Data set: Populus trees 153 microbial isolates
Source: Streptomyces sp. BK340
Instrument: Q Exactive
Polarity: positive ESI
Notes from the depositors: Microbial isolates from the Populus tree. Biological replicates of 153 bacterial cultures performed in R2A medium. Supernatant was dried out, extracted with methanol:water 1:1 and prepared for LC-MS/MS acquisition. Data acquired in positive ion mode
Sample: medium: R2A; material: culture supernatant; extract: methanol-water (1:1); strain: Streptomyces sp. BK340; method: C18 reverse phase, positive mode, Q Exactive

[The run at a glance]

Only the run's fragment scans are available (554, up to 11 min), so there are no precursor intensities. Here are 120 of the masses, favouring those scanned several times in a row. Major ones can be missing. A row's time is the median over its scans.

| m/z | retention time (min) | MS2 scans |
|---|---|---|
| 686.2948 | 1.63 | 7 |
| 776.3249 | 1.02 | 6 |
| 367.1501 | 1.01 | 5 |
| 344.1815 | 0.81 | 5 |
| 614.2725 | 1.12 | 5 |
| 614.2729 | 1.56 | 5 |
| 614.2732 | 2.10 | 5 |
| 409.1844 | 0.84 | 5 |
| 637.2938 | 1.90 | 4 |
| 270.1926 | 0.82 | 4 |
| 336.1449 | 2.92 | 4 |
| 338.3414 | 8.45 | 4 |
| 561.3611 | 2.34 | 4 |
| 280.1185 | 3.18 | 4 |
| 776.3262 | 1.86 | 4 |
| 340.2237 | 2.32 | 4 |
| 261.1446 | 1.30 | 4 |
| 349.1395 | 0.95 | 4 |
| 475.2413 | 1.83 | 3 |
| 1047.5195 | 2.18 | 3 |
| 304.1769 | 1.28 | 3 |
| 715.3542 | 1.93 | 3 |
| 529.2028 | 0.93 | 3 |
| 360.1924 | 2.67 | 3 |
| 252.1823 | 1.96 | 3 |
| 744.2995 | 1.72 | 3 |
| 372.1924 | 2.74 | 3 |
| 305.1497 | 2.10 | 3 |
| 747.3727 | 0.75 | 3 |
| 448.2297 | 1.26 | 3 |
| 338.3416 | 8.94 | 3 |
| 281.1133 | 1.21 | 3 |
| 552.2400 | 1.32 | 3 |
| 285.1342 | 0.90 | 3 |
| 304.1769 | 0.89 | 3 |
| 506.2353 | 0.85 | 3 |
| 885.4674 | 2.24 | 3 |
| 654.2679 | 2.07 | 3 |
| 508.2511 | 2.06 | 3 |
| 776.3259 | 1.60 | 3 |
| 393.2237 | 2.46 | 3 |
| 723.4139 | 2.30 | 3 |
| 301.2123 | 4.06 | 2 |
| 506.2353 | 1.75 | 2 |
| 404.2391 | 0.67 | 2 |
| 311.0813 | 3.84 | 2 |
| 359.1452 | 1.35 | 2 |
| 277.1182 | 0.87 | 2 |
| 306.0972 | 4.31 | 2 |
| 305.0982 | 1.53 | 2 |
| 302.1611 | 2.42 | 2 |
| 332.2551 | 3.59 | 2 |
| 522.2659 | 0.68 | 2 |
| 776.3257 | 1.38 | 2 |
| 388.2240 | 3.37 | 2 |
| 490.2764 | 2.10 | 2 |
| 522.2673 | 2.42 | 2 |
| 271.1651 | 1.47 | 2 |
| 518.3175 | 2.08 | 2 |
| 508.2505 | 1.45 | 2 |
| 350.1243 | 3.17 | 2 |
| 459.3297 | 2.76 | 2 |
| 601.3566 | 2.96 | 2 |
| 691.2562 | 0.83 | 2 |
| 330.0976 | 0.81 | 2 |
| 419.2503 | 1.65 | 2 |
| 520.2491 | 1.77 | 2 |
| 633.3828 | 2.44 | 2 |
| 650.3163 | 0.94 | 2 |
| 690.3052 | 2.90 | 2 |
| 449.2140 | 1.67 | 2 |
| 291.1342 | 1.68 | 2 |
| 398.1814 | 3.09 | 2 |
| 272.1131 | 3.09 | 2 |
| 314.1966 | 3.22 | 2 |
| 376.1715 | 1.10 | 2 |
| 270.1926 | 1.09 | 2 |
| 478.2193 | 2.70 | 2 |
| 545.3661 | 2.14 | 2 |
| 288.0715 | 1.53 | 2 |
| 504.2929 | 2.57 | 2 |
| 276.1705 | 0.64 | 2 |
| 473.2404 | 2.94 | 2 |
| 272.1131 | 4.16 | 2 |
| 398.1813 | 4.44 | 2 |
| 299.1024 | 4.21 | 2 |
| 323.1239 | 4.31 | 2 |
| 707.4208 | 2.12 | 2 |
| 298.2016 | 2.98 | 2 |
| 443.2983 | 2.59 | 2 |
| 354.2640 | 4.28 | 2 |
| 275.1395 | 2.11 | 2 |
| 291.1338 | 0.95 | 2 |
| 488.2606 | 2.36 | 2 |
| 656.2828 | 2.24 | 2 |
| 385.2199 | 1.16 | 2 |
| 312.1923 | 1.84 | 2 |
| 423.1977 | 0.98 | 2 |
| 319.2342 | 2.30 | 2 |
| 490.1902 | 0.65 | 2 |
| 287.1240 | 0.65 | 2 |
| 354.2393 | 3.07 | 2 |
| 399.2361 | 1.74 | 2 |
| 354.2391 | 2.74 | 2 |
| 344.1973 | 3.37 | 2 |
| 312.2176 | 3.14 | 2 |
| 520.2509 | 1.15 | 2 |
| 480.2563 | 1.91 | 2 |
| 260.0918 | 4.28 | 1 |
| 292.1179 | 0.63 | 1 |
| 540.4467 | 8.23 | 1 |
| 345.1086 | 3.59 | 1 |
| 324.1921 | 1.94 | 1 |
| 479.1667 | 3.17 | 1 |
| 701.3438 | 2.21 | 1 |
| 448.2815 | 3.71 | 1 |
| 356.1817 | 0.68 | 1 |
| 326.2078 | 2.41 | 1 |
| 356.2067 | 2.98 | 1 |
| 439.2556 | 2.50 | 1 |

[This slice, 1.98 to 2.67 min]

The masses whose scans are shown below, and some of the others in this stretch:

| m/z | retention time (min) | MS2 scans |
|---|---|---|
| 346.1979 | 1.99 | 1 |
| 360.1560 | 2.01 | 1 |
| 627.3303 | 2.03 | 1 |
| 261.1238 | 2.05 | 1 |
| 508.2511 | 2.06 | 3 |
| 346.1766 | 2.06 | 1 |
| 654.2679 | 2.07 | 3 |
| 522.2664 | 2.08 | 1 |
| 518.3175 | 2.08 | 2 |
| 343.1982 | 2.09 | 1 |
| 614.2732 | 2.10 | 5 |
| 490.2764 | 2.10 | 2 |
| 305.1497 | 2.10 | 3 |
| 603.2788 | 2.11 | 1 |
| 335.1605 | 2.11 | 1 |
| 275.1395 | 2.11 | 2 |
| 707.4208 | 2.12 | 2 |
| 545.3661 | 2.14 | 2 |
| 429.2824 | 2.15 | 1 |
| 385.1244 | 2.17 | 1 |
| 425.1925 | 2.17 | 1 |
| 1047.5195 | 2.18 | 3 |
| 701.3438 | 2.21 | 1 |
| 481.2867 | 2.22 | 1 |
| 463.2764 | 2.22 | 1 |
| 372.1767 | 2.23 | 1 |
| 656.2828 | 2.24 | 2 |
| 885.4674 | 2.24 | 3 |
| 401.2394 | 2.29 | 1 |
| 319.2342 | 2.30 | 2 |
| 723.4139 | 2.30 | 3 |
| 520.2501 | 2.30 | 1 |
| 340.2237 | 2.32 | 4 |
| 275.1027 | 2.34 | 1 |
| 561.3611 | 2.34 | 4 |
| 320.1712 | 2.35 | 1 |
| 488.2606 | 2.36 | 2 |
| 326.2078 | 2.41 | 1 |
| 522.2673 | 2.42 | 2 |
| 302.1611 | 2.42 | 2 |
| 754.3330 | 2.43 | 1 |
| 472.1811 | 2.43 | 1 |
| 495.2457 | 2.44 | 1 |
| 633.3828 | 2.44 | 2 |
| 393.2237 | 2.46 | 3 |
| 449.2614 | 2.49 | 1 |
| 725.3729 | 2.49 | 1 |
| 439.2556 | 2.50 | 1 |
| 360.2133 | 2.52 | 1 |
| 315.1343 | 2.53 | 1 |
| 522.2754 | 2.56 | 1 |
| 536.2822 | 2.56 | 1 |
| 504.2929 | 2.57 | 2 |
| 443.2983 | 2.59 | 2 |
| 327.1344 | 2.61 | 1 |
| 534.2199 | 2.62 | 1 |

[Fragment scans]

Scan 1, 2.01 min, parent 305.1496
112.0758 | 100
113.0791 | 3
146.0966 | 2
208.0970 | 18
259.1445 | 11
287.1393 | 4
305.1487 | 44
C16H21N2O4+; most likely C16H20N2O4 as [M+H]+. No structure assigned. (p = 0.97). Class: Carboxylic acids and derivatives.
Annotated peaks: m/z 112.0758 C6H10NO+; m/z 208.0970 C11H14NO3+ loss of C5H7NO; m/z 259.1445 C15H19N2O2+ loss of CH2O2; m/z 287.1393 C16H19N2O3+ loss of H2O; m/z 305.1487 C16H21N2O4+ precursor
Possible structures for C16H20N2O4 [M+H]+ (probability): CC(=O)N1CCCC1C(=O)NC(Cc1ccccc1)C(=O)O: 23%; CC(=O)NC(Cc1ccccc1)C(=O)N1CCCC1C(=O)O: 4%; not listed: 73%

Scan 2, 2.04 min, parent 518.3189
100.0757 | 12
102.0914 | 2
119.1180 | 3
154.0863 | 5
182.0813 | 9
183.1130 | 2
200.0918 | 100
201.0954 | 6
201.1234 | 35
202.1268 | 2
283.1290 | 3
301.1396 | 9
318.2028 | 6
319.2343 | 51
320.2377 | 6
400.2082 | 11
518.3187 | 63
C23H44N5O8+; most likely C23H43N5O8 as [M+H]+. No structure assigned. (p = 0.99).
Annotated peaks: m/z 100.0757 C5H10NO+; m/z 154.0863 C8H12NO2+; m/z 182.0813 C9H12NO3+; m/z 200.0918 C9H14NO4+; m/z 201.1234 C9H17N2O3+; m/z 301.1396 C13H21N2O6+; m/z 318.2028 C14H28N3O5+; m/z 319.2343 C14H31N4O4+; m/z 400.2082 C18H30N3O7+; m/z 518.3187 C23H44N5O8+ precursor
Possible structures for C23H43N5O8 [M+H]+ (probability): NCCCCCN(O)C(=O)CCC(=O)NCCCCCN(O)C(=O)CCC(=O)NCCCCC(=O)O (in silico): 9%; CC(C)C(NC(=O)CCC(=O)N(O)CCCCCNC(=O)CCC(=O)N(O)CCCCCN)C(=O)O (in silico): 8%; not listed: 83%

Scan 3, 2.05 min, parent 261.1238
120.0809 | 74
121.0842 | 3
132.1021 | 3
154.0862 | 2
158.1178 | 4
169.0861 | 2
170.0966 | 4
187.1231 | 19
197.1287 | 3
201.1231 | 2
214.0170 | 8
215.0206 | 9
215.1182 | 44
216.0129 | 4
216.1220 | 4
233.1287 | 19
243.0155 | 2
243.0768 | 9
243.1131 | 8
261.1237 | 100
C14H17N2O3+; most likely C14H16N2O3 as [M+H]+. No structure assigned. (p = 0.95). Class: Carboxylic acids and derivatives.
Annotated peaks: m/z 120.0809 C8H10N+; m/z 170.0966 C12H12N+ loss of C2H5NO3; m/z 187.1231 C12H15N2+ loss of C2H2O3; m/z 215.1182 C13H15N2O+ loss of CH2O2; m/z 233.1287 C13H17N2O2+ loss of CO; m/z 243.1131 C14H15N2O2+ loss of H2O; m/z 261.1237 C14H17N2O3+ precursor
Possible structures for C14H16N2O3 [M+H]+ (probability): cyclo(Phe-4-Hyp), O=C1C(Cc2ccccc2)N=C(O)C2CC(O)CN12: 28%; cyclo(-L-Phe-D-6-Hyp), O=C1C(Cc2ccccc2)N=C(O)C2(O)CCCN12: 18%; 3S-hydroxylcyclo(S-Pro-S-Phe), O=C1NC(Cc2ccccc2)C(=O)N2C(O)CCC12: 4%; not listed: 50%

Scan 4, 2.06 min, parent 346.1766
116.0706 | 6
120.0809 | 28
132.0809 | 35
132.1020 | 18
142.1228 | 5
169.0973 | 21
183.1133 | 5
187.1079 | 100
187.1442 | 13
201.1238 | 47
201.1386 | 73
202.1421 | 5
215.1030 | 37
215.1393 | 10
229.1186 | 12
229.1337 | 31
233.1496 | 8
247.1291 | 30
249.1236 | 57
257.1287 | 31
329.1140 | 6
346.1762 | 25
Tentative composition C18H24N3O4+. This ion alone may not settle the call. (p = 0.75).
Annotated peaks: m/z 116.0706 C5H10NO2+; m/z 120.0809 C8H10N+; m/z 132.0809 C9H10N+; m/z 132.1020 C6H14NO2+; m/z 142.1228 C8H16NO+; m/z 169.0973 C8H13N2O2+; m/z 183.1133 C9H15N2O2+; m/z 187.1079 C8H15N2O3+; m/z 187.1442 C9H19N2O2+; m/z 201.1238 C9H17N2O3+; m/z 201.1386 C13H17N2+; m/z 215.1030 C9H15N2O4+; m/z 215.1393 C10H19N2O3+; m/z 229.1186 C10H17N2O4+; m/z 229.1337 C14H17N2O+; m/z 249.1236 C13H17N2O3+ loss of C5H7NO; m/z 257.1287 C15H17N2O2+ loss of C3H7NO2; m/z 346.1762 C18H24N3O4+ precursor

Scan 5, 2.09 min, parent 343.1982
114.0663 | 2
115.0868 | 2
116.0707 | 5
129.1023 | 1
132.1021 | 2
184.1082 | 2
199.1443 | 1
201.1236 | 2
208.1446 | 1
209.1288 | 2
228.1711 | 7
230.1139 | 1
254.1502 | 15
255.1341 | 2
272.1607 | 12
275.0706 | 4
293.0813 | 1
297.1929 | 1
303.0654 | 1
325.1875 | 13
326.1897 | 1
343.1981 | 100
Tentative composition C15H27N4O5+. (p = 0.81).
Annotated peaks: m/z 114.0663 C4H8N3O+; m/z 115.0868 C5H11N2O+; m/z 116.0707 C5H10NO2+; m/z 129.1023 C6H13N2O+; m/z 132.1021 C6H14NO2+; m/z 184.1082 C8H14N3O2+; m/z 199.1443 C10H19N2O2+; m/z 201.1236 C9H17N2O3+; m/z 208.1446 C11H18N3O+; m/z 209.1288 C11H17N2O2+; m/z 228.1711 C11H22N3O2+; m/z 230.1139 C9H16N3O4+; m/z 254.1502 C12H20N3O3+ loss of C3H7NO2; m/z 255.1341 C12H19N2O4+ loss of C3H8N2O; m/z 272.1607 C12H22N3O4+ loss of C3H5NO; m/z 297.1929 C14H25N4O3+ loss of CH2O2; m/z 325.1875 C15H25N4O4+ loss of H2O; m/z 343.1981 C15H27N4O5+ precursor

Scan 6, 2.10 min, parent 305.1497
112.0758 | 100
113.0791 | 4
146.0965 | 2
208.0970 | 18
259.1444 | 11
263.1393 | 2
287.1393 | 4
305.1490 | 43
C16H21N2O4+; most likely C16H20N2O4 as [M+H]+. No structure assigned. (p = 0.97). Class: Carboxylic acids and derivatives.
Annotated peaks: m/z 112.0758 C6H10NO+; m/z 208.0970 C11H14NO3+ loss of C5H7NO; m/z 259.1444 C15H19N2O2+ loss of CH2O2; m/z 305.1490 C16H21N2O4+ precursor
Possible structures for C16H20N2O4 [M+H]+ (probability): CC(=O)N1CCCC1C(=O)NC(Cc1ccccc1)C(=O)O: 23%; CC(=O)NC(Cc1ccccc1)C(=O)N1CCCC1C(=O)O: 4%; not listed: 73%

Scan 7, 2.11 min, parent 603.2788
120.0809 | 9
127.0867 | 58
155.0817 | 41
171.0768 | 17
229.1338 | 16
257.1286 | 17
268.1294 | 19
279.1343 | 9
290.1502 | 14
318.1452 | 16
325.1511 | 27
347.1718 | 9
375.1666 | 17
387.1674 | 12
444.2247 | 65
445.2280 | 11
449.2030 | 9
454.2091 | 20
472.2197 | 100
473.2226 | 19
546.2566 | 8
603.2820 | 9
C28H39N6O9+; most likely C28H38N6O9 as [M+H]+. No structure assigned. (p = 0.99).
Annotated peaks: m/z 120.0809 C8H10N+; m/z 127.0867 C6H11N2O+; m/z 155.0817 C7H11N2O2+; m/z 171.0768 C7H11N2O3+; m/z 229.1338 C14H17N2O+; m/z 257.1286 C15H17N2O2+; m/z 268.1294 C12H18N3O4+; m/z 279.1343 C14H19N2O4+; m/z 290.1502 C15H20N3O3+; m/z 318.1452 C16H20N3O4+; m/z 325.1511 C14H21N4O5+; m/z 347.1718 C17H23N4O4+; m/z 387.1674 C19H23N4O5+; m/z 449.2030 C21H29N4O7+; m/z 472.2197 C23H30N5O6+; m/z 546.2566 C26H36N5O8+ loss of C2H3NO; m/z 603.2820 C28H39N6O9+ precursor
Possible structures for C28H38N6O9 [M+H]+ (probability): NCC(=O)N1CCCC1C(=O)N1CC(O)CC1C(=O)NCC(=O)NC(Cc1ccccc1)C(=O)N1CC(O)CC1C(=O)O (in silico): 17%; NCC(=O)N1CCCC1C(=O)NC(Cc1ccc(O)cc1)C(=O)NCC(=O)N1CCCC1C(=O)N1CC(O)CC1C(=O)O: 3%; not listed: 80%

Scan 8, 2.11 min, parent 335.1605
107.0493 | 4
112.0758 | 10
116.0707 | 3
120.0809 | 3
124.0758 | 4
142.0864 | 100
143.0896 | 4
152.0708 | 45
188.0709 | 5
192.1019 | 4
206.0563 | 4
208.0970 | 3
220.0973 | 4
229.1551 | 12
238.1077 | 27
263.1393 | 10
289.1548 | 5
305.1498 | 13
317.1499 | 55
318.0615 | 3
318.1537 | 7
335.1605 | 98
C17H23N2O5+; most likely C17H22N2O5 as [M+H]+. No structure assigned. (p = 0.99). Class: Carboxylic acids and derivatives.
Annotated peaks: m/z 112.0758 C6H10NO+; m/z 124.0758 C7H10NO+; m/z 142.0864 C7H12NO2+; m/z 152.0708 C8H10NO2+; m/z 188.0709 C11H10NO2+; m/z 192.1019 C11H14NO2+; m/z 238.1077 C12H16NO4+ loss of C5H7NO; m/z 263.1393 C14H19N2O3+ loss of C3H4O2; m/z 289.1548 C16H21N2O3+ loss of CH2O2; m/z 305.1498 C16H21N2O4+ loss of CH2O; m/z 317.1499 C17H21N2O4+ loss of H2O; m/z 335.1605 C17H23N2O5+ precursor

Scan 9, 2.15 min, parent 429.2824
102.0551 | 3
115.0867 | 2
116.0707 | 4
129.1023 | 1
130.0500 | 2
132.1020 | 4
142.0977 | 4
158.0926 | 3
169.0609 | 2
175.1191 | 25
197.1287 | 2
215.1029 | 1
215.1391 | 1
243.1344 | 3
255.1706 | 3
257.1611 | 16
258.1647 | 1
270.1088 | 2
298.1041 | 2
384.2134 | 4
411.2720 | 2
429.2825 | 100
C19H37N6O5+; most likely C19H36N6O5 as [M+H]+. No structure assigned. (p = 0.94).
Annotated peaks: m/z 102.0551 C4H8NO2+; m/z 115.0867 C5H11N2O+; m/z 116.0707 C5H10NO2+; m/z 129.1023 C6H13N2O+; m/z 130.0500 C5H8NO3+; m/z 132.1020 C6H14NO2+; m/z 142.0977 C6H12N3O+; m/z 158.0926 C6H12N3O2+; m/z 169.0609 C7H9N2O3+; m/z 175.1191 C6H15N4O2+; m/z 197.1287 C10H17N2O2+; m/z 215.1029 C9H15N2O4+; m/z 215.1391 C10H19N2O3+; m/z 243.1344 C11H19N2O4+; m/z 255.1706 C13H23N2O3+; m/z 257.1611 C11H21N4O3+; m/z 270.1088 C11H16N3O5+; m/z 411.2720 C19H35N6O4+ loss of H2O; m/z 429.2825 C19H37N6O5+ precursor

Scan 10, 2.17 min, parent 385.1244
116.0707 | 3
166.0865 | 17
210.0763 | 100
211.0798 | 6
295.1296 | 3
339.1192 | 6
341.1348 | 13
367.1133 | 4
C16H21N2O9+; most likely C16H20N2O9 as [M+H]+. No structure assigned. (p = 0.87). Class: Carboxylic acids and derivatives.
Annotated peaks: m/z 166.0865 C9H12NO2+; m/z 210.0763 C10H12NO4+; m/z 339.1192 C15H19N2O7+ loss of CH2O2; m/z 341.1348 C15H21N2O7+ loss of CO2

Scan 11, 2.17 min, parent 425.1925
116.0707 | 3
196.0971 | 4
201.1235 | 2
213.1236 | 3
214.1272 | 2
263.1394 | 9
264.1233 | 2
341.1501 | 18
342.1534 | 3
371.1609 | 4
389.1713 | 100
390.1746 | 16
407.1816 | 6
C20H29N2O8+; most likely C20H28N2O8 as [M+H]+. No structure assigned. (p = 0.95). Class: Carboxylic acids and derivatives.
Annotated peaks: m/z 263.1394 C14H19N2O3+; m/z 341.1501 C19H21N2O4+; m/z 389.1713 C20H25N2O6+ loss of 2 H2O; m/z 407.1816 C20H27N2O7+ loss of H2O
Possible structures for C20H28N2O8 [M+H]+ (probability): O=C(O)C(Cc1ccccc1)NC(=O)C1CCCN1CC(=O)C(O)C(O)C(O)CO (in silico): 7%; O=C(O)C(Cc1ccccc1)NC(=O)C1CCCN1CC1(O)OC(CO)C(O)C1O (in silico): 6%; not listed: 87%

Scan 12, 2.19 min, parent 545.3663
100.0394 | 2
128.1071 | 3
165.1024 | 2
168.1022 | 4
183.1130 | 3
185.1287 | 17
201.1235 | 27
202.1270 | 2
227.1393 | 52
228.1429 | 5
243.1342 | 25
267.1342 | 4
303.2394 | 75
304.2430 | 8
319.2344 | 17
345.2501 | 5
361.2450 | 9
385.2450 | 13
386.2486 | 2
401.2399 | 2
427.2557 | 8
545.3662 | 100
Ion formula C25H49N6O7+; adduct and structure open. (p = 1.00). Class: Fatty Acyls.
Annotated peaks: m/z 168.1022 C9H14NO2+; m/z 183.1130 C9H15N2O2+; m/z 185.1287 C9H17N2O2+; m/z 201.1235 C9H17N2O3+; m/z 227.1393 C11H19N2O3+; m/z 243.1342 C11H19N2O4+; m/z 267.1342 C13H19N2O4+; m/z 303.2394 C14H31N4O3+; m/z 319.2344 C14H31N4O4+; m/z 345.2501 C16H33N4O4+; m/z 361.2450 C16H33N4O5+; m/z 385.2450 C18H33N4O5+; m/z 427.2557 C20H35N4O6+; m/z 545.3662 C25H49N6O7+ precursor

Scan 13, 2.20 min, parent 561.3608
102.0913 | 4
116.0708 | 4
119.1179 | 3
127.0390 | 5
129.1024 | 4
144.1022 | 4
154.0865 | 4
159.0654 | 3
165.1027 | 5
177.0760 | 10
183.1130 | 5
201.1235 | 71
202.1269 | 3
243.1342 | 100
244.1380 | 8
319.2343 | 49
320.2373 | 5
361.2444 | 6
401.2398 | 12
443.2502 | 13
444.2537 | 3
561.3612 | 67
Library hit: deferoxamine; C25H48N6O8; [M+H]+; N(O)(CCCCCN)C(=O)CCC(=O)NCCCCCN(O)C(=O)CCC(=O)NCCCCCN(O)C(C)=O. Class: Organic acids and derivatives > Carboxylic acids and derivatives.
Annotated peaks: m/z 102.0913 C5H12NO+; m/z 119.1179 C5H15N2O+ (*N(O)CCCCCN); m/z 144.1022 C7H14NO2+ (*CCCCCN(O)C(C)=O); m/z 154.0865 C8H12NO2+; m/z 165.1027 C9H13N2O+; m/z 183.1130 C9H15N2O2+; m/z 201.1235 C9H17N2O3+; m/z 243.1342 C11H19N2O4+ (*C(=O)CCC(=O)NCCCCCN(O)C(C)=O); m/z 319.2343 C14H31N4O4+ (*N(O)CCCCCNC(=O)CCC(=O)N(O)CCCCCN); m/z 361.2444 C16H33N4O5+; m/z 401.2398 C18H33N4O6+; m/z 443.2502 C20H35N4O7+; m/z 561.3612 C25H49N6O8+ precursor

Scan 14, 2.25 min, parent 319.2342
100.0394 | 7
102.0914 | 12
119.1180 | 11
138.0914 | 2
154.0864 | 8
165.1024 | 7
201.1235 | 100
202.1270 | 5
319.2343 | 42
C14H31N4O4+; most likely C14H30N4O4 as [M+H]+. No structure assigned. (p = 0.90).
Annotated peaks: m/z 100.0394 C4H6NO2+; m/z 102.0914 C5H12NO+; m/z 119.1180 C5H15N2O+; m/z 154.0864 C8H12NO2+; m/z 165.1024 C9H13N2O+; m/z 201.1235 C9H17N2O3+; m/z 319.2343 C14H31N4O4+ precursor
Possible structures for C14H30N4O4 [M+H]+ (probability): NCCCCCN(O)C(=O)CCC(=O)NCCCCCNO (in silico): 17%; NCCCCCN(O)C(=O)CCC(=O)N(O)CCCCCN (in silico): 4%; not listed: 79%

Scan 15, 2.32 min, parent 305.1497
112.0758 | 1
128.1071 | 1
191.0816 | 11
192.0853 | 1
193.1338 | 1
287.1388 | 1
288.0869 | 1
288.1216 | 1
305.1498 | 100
Tentative composition C16H21N2O4+. (p = 0.72).
Annotated peaks: m/z 112.0758 C6H10NO+; m/z 128.1071 C7H14NO+; m/z 191.0816 C10H11N2O2+; m/z 193.1338 C11H17N2O+; m/z 287.1388 C16H19N2O3+ loss of H2O; m/z 305.1498 C16H21N2O4+ precursor

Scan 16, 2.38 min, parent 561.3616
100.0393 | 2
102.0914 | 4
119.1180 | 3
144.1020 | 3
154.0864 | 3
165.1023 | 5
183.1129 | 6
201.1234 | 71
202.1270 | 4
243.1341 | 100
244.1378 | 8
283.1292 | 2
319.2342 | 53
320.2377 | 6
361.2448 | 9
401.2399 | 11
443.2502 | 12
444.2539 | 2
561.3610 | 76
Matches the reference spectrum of deferoxamine. Formula C25H48N6O8, ion [M+H]+, structure CC(=O)N(O)CCCCCNC(=O)CCC(=O)N(O)CCCCCNC(=O)CCC(=O)N(O)CCCCCN. Compound class: Organic acids and derivatives / Carboxylic acids and derivatives.
Annotated peaks: m/z 100.0393 C4H6NO2+; m/z 102.0914 C5H12NO+; m/z 119.1180 C5H15N2O+ (*N(O)CCCCCN); m/z 144.1020 C7H14NO2+ (*CCCCCN(O)C(C)=O); m/z 154.0864 C8H12NO2+; m/z 165.1023 C9H13N2O+; m/z 183.1129 C9H15N2O2+; m/z 201.1234 C9H17N2O3+; m/z 243.1341 C11H19N2O4+ (*C(=O)CCC(=O)NCCCCCN(O)C(C)=O); m/z 283.1292 C13H19N2O5+; m/z 319.2342 C14H31N4O4+ (*N(O)CCCCCNC(=O)CCC(=O)N(O)CCCCCN); m/z 361.2448 C16H33N4O5+; m/z 401.2399 C18H33N4O6+; m/z 443.2502 C20H35N4O7+; m/z 561.3610 C25H49N6O8+ precursor

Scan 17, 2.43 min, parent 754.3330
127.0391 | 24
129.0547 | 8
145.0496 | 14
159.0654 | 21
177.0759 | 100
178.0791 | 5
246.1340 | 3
C29H56NO21+; most likely C29H52O21 as [M+NH4]+. No structure assigned. (p = 0.81). Class: Organooxygen compounds.
Annotated peaks: m/z 127.0391 C6H7O3+; m/z 129.0547 C6H9O3+; m/z 145.0496 C6H9O4+; m/z 159.0654 C7H11O4+; m/z 177.0759 C7H13O5+
Possible structures for C29H52O21 [M+NH4]+ (probability): COC1C(CO)OC(OCC2OC(OC3C(CO)OC(C)C(O)C3O)C(O)C(O)C2OC2OC(CO)C(OC)C(O)C2OCCO)C(O)C1O: 43%; CCOC1C(CO)OC(OC2C(COC3OC(CO)C(OC4OC(CO)C(OCC)C(O)C4O)C(O)C3O)OC(OC)C(O)C2O)C(O)C1O: 10%; COC1OC(CO)C(OC2OC(CO)C(OC3OC(CO)C(OC4OC(CO)C(O)C(OC)C4O)C(OC)C3O)C(OC)C2O)C(OC)C1O (in silico): 5%; not listed: 42%

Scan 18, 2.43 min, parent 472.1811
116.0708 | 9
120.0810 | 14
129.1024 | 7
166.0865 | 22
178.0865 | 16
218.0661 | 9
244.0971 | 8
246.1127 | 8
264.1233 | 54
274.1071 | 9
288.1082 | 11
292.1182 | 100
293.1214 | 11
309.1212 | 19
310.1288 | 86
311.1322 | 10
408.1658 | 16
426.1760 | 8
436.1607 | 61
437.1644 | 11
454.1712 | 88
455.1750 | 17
Ion formula C21H30NO11+; adduct and structure open. (p = 0.94).
Annotated peaks: m/z 116.0708 C5H10NO2+; m/z 120.0810 C8H10N+; m/z 166.0865 C9H12NO2+; m/z 178.0865 C10H12NO2+; m/z 218.0661 C8H12NO6+; m/z 244.0971 C14H14NO3+; m/z 246.1127 C14H16NO3+; m/z 264.1233 C14H18NO4+; m/z 274.1071 C15H16NO4+; m/z 288.1082 C12H18NO7+; m/z 292.1182 C15H18NO5+; m/z 309.1212 C15H19NO6+•; m/z 310.1288 C15H20NO6+; m/z 408.1658 C20H26NO8+ loss of CH2O2 + H2O; m/z 426.1760 C20H28NO9+ loss of CH2O2; m/z 436.1607 C21H26NO9+ loss of 2 H2O; m/z 454.1712 C21H28NO10+ loss of H2O

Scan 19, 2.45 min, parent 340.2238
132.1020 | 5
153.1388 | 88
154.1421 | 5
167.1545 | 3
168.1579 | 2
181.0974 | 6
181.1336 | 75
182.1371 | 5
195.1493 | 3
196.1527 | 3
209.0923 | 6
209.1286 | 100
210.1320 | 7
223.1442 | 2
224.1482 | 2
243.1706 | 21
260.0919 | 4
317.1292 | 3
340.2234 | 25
C17H30N3O4+; most likely C17H29N3O4 as [M+H]+. No structure assigned. (p = 0.98).
Annotated peaks: m/z 132.1020 C6H14NO2+; m/z 153.1388 C9H17N2+; m/z 181.0974 C9H13N2O2+; m/z 181.1336 C10H17N2O+; m/z 209.0923 C10H13N2O3+; m/z 209.1286 C11H17N2O2+; m/z 243.1706 C12H23N2O3+ loss of C5H7NO; m/z 340.2234 C17H30N3O4+ precursor

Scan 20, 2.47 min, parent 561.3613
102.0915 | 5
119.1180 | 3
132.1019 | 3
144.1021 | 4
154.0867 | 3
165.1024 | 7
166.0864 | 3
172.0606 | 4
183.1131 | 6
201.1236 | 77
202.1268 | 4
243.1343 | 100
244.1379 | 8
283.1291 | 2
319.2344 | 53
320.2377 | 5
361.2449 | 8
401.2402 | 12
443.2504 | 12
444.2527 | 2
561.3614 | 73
deferoxamine, C25H48N6O8, [M+H]+, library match (level 2). SMILES CC(=O)N(O)CCCCCNC(=O)CCC(=O)N(O)CCCCCNC(=O)CCC(=O)N(O)CCCCCN. Belongs to Carboxylic acids and derivatives.
Annotated peaks: m/z 102.0915 C5H12NO+; m/z 119.1180 C5H15N2O+ (*N(O)CCCCCN); m/z 144.1021 C7H14NO2+ (*CCCCCN(O)C(C)=O); m/z 154.0867 C8H12NO2+; m/z 165.1024 C9H13N2O+; m/z 166.0864 C9H12NO2+; m/z 183.1131 C9H15N2O2+; m/z 201.1236 C9H17N2O3+; m/z 243.1343 C11H19N2O4+ (*C(=O)CCC(=O)NCCCCCN(O)C(C)=O); m/z 283.1291 C13H19N2O5+; m/z 319.2344 C14H31N4O4+ (*N(O)CCCCCNC(=O)CCC(=O)N(O)CCCCCN); m/z 361.2449 C16H33N4O5+; m/z 401.2402 C18H33N4O6+; m/z 443.2504 C20H35N4O7+; m/z 561.3614 C25H49N6O8+ precursor

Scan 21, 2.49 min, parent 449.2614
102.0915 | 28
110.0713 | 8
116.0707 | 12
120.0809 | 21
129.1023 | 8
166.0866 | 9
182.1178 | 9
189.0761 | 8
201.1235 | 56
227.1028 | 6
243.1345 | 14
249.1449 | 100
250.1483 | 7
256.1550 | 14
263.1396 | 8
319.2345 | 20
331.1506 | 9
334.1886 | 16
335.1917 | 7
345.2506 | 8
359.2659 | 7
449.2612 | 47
C19H37N4O8+; most likely C19H36N4O8 as [M+H]+. No structure assigned. (p = 0.93).
Annotated peaks: m/z 102.0915 C5H12NO+; m/z 110.0713 C5H8N3+; m/z 116.0707 C5H10NO2+; m/z 120.0809 C8H10N+; m/z 129.1023 C6H13N2O+; m/z 166.0866 C9H12NO2+; m/z 182.1178 C10H16NO2+; m/z 189.0761 C8H13O5+; m/z 201.1235 C9H17N2O3+; m/z 227.1028 C10H15N2O4+; m/z 243.1345 C11H19N2O4+; m/z 249.1449 C10H21N2O5+; m/z 256.1550 C13H22NO4+; m/z 319.2345 C14H31N4O4+; m/z 331.1506 C14H23N2O7+; m/z 334.1886 C18H26N2O4+•; m/z 345.2506 C16H33N4O4+; m/z 359.2659 C17H35N4O4+ loss of C2H2O4; m/z 449.2612 C19H37N4O8+ precursor

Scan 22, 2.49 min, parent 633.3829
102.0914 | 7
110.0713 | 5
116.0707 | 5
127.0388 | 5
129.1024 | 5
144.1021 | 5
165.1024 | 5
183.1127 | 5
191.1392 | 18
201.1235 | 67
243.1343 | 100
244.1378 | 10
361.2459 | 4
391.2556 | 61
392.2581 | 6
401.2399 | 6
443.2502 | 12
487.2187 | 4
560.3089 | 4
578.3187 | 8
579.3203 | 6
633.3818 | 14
C28H53N6O10+; most likely C28H52N6O10 as [M+H]+. No structure assigned. (p = 0.94).
Annotated peaks: m/z 102.0914 C5H12NO+; m/z 110.0713 C5H8N3+; m/z 116.0707 C5H10NO2+; m/z 127.0388 C6H7O3+; m/z 129.1024 C6H13N2O+; m/z 144.1021 C7H14NO2+; m/z 165.1024 C9H13N2O+; m/z 183.1127 C9H15N2O2+; m/z 191.1392 C8H19N2O3+; m/z 201.1235 C9H17N2O3+; m/z 243.1343 C11H19N2O4+; m/z 361.2459 C16H33N4O5+; m/z 391.2556 C17H35N4O6+; m/z 443.2502 C20H35N4O7+; m/z 633.3818 C28H53N6O10+ precursor
Possible structures for C28H52N6O10 [M+H]+ (probability): CC(=O)N(O)CCCCCNC(=O)CCC(=O)N(O)CCCCCNC(=O)CCC(=O)N(O)CCCCCNC(=O)C(C)O (in silico): 20%; not listed: 80%

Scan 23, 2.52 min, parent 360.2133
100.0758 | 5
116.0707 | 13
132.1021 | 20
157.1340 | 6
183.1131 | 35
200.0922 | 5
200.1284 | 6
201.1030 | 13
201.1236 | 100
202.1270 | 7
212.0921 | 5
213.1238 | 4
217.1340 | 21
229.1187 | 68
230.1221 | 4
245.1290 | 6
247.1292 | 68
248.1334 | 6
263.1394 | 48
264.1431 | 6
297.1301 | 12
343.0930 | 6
C16H30N3O6+; most likely C16H29N3O6 as [M+H]+. No structure assigned. (p = 0.96).
Annotated peaks: m/z 100.0758 C5H10NO+; m/z 116.0707 C5H10NO2+; m/z 132.1021 C6H14NO2+; m/z 157.1340 C8H17N2O+; m/z 183.1131 C9H15N2O2+; m/z 200.0922 C9H14NO4+; m/z 200.1284 C10H18NO3+; m/z 201.1236 C9H17N2O3+; m/z 212.0921 C10H14NO4+; m/z 217.1340 C13H17N2O+; m/z 229.1187 C10H17N2O4+; m/z 245.1290 C14H17N2O2+; m/z 247.1292 C10H19N2O5+; m/z 263.1394 C14H19N2O3+

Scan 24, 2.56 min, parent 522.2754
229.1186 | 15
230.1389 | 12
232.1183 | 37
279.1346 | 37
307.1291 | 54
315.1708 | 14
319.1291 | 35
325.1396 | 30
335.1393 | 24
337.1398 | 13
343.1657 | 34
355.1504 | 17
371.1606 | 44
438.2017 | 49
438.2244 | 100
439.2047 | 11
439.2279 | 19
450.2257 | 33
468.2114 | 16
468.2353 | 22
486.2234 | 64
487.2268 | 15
No annotation.

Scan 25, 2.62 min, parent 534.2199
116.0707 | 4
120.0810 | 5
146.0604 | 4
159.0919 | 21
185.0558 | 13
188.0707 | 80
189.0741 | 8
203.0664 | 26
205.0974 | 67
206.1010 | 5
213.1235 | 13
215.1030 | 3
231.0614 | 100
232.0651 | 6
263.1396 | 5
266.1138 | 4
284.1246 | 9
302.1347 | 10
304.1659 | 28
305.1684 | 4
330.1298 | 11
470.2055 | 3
C24H32N5O9+; most likely C24H31N5O9 as [M+H]+. No structure assigned. (p = 1.00).
Annotated peaks: m/z 120.0810 C8H10N+; m/z 159.0919 C10H11N2+; m/z 185.0558 C7H9N2O4+; m/z 188.0707 C11H10NO2+; m/z 203.0664 C7H11N2O5+; m/z 205.0974 C11H13N2O2+; m/z 213.1235 C10H17N2O3+; m/z 231.0614 C8H11N2O6+; m/z 263.1396 C14H19N2O3+; m/z 284.1246 C12H18N3O5+; m/z 302.1347 C12H20N3O6+; m/z 304.1659 C16H22N3O3+; m/z 330.1298 C13H20N3O7+

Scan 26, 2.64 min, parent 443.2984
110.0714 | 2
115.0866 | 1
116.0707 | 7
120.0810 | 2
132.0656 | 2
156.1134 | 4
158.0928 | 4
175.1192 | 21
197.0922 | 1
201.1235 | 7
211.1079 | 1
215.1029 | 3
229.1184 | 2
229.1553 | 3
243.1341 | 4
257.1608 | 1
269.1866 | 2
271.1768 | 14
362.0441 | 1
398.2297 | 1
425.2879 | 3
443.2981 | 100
C20H39N6O5+; most likely C20H38N6O5 as [M+H]+. No structure assigned. (p = 0.93). Class: Polypeptides.
Annotated peaks: m/z 110.0714 C5H8N3+; m/z 115.0866 C5H11N2O+; m/z 116.0707 C5H10NO2+; m/z 120.0810 C8H10N+; m/z 132.0656 C5H10NO3+; m/z 156.1134 C7H14N3O+; m/z 158.0928 C6H12N3O2+; m/z 175.1192 C6H15N4O2+; m/z 197.0922 C9H13N2O3+; m/z 201.1235 C9H17N2O3+; m/z 211.1079 C10H15N2O3+; m/z 215.1029 C9H15N2O4+; m/z 229.1184 C10H17N2O4+; m/z 229.1553 C11H21N2O3+; m/z 243.1341 C11H19N2O4+; m/z 257.1608 C11H21N4O3+; m/z 269.1866 C14H25N2O3+; m/z 271.1768 C12H23N4O3+; m/z 425.2879 C20H37N6O4+ loss of H2O; m/z 443.2981 C20H39N6O5+ precursor

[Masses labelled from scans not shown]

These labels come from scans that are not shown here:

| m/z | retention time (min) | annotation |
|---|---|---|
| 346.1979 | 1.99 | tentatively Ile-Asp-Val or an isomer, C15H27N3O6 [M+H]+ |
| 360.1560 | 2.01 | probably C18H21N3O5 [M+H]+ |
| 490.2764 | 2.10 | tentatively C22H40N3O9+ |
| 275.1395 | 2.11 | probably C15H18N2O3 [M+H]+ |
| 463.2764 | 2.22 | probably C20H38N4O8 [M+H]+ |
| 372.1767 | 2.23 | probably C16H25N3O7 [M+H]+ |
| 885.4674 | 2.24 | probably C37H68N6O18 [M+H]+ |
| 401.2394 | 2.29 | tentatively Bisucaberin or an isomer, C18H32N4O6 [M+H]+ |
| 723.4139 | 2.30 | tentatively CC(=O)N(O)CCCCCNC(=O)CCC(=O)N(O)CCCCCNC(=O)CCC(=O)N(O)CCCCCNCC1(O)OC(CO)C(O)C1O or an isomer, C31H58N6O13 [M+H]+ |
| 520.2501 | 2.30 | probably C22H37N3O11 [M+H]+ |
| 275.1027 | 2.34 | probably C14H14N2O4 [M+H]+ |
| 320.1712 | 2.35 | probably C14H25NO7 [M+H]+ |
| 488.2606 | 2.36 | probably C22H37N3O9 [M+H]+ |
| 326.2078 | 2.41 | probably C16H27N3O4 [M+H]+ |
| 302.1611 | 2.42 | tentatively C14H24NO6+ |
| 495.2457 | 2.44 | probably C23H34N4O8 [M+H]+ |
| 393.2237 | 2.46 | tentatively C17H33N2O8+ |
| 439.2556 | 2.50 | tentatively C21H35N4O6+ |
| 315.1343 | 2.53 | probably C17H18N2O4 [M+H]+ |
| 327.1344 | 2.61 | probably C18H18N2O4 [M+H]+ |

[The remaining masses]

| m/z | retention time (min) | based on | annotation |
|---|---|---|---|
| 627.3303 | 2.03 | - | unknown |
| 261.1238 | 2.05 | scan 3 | probably C14H16N2O3 [M+H]+ |
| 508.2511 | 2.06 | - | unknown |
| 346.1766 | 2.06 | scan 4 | tentatively C18H24N3O4+ |
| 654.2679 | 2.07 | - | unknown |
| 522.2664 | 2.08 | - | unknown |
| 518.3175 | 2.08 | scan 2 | probably C23H43N5O8 [M+H]+ |
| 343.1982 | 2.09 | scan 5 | tentatively C15H27N4O5+ |
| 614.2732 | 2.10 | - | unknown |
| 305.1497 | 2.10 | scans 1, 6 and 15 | probably C16H20N2O4 [M+H]+ |
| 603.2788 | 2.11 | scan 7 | probably C28H38N6O9 [M+H]+ |
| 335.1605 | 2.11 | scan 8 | probably C17H22N2O5 [M+H]+ |
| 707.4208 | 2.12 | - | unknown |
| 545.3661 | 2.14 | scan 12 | C25H49N6O7+ |
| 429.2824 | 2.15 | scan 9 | probably C19H36N6O5 [M+H]+ |
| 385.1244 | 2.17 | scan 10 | probably C16H20N2O9 [M+H]+ |
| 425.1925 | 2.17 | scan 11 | probably C20H28N2O8 [M+H]+ |
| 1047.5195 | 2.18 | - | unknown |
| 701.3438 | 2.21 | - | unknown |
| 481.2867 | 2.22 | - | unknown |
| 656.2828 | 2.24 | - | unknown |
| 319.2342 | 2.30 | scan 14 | probably C14H30N4O4 [M+H]+ |
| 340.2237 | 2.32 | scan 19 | probably C17H29N3O4 [M+H]+ |
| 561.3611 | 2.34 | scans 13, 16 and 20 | putatively deferoxamine, C25H48N6O8 [M+H]+ |
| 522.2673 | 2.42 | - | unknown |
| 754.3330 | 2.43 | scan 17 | probably C29H52O21 [M+NH4]+ |
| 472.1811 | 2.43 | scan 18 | C21H30NO11+ |
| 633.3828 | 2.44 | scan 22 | probably C28H52N6O10 [M+H]+ |
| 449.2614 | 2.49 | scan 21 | probably C19H36N4O8 [M+H]+ |
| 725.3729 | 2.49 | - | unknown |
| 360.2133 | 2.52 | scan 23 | probably C16H29N3O6 [M+H]+ |
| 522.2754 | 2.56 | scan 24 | unknown |
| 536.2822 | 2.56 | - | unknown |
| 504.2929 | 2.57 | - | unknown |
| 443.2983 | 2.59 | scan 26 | probably C20H38N6O5 [M+H]+ |
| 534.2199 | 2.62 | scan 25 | probably C24H31N5O9 [M+H]+ |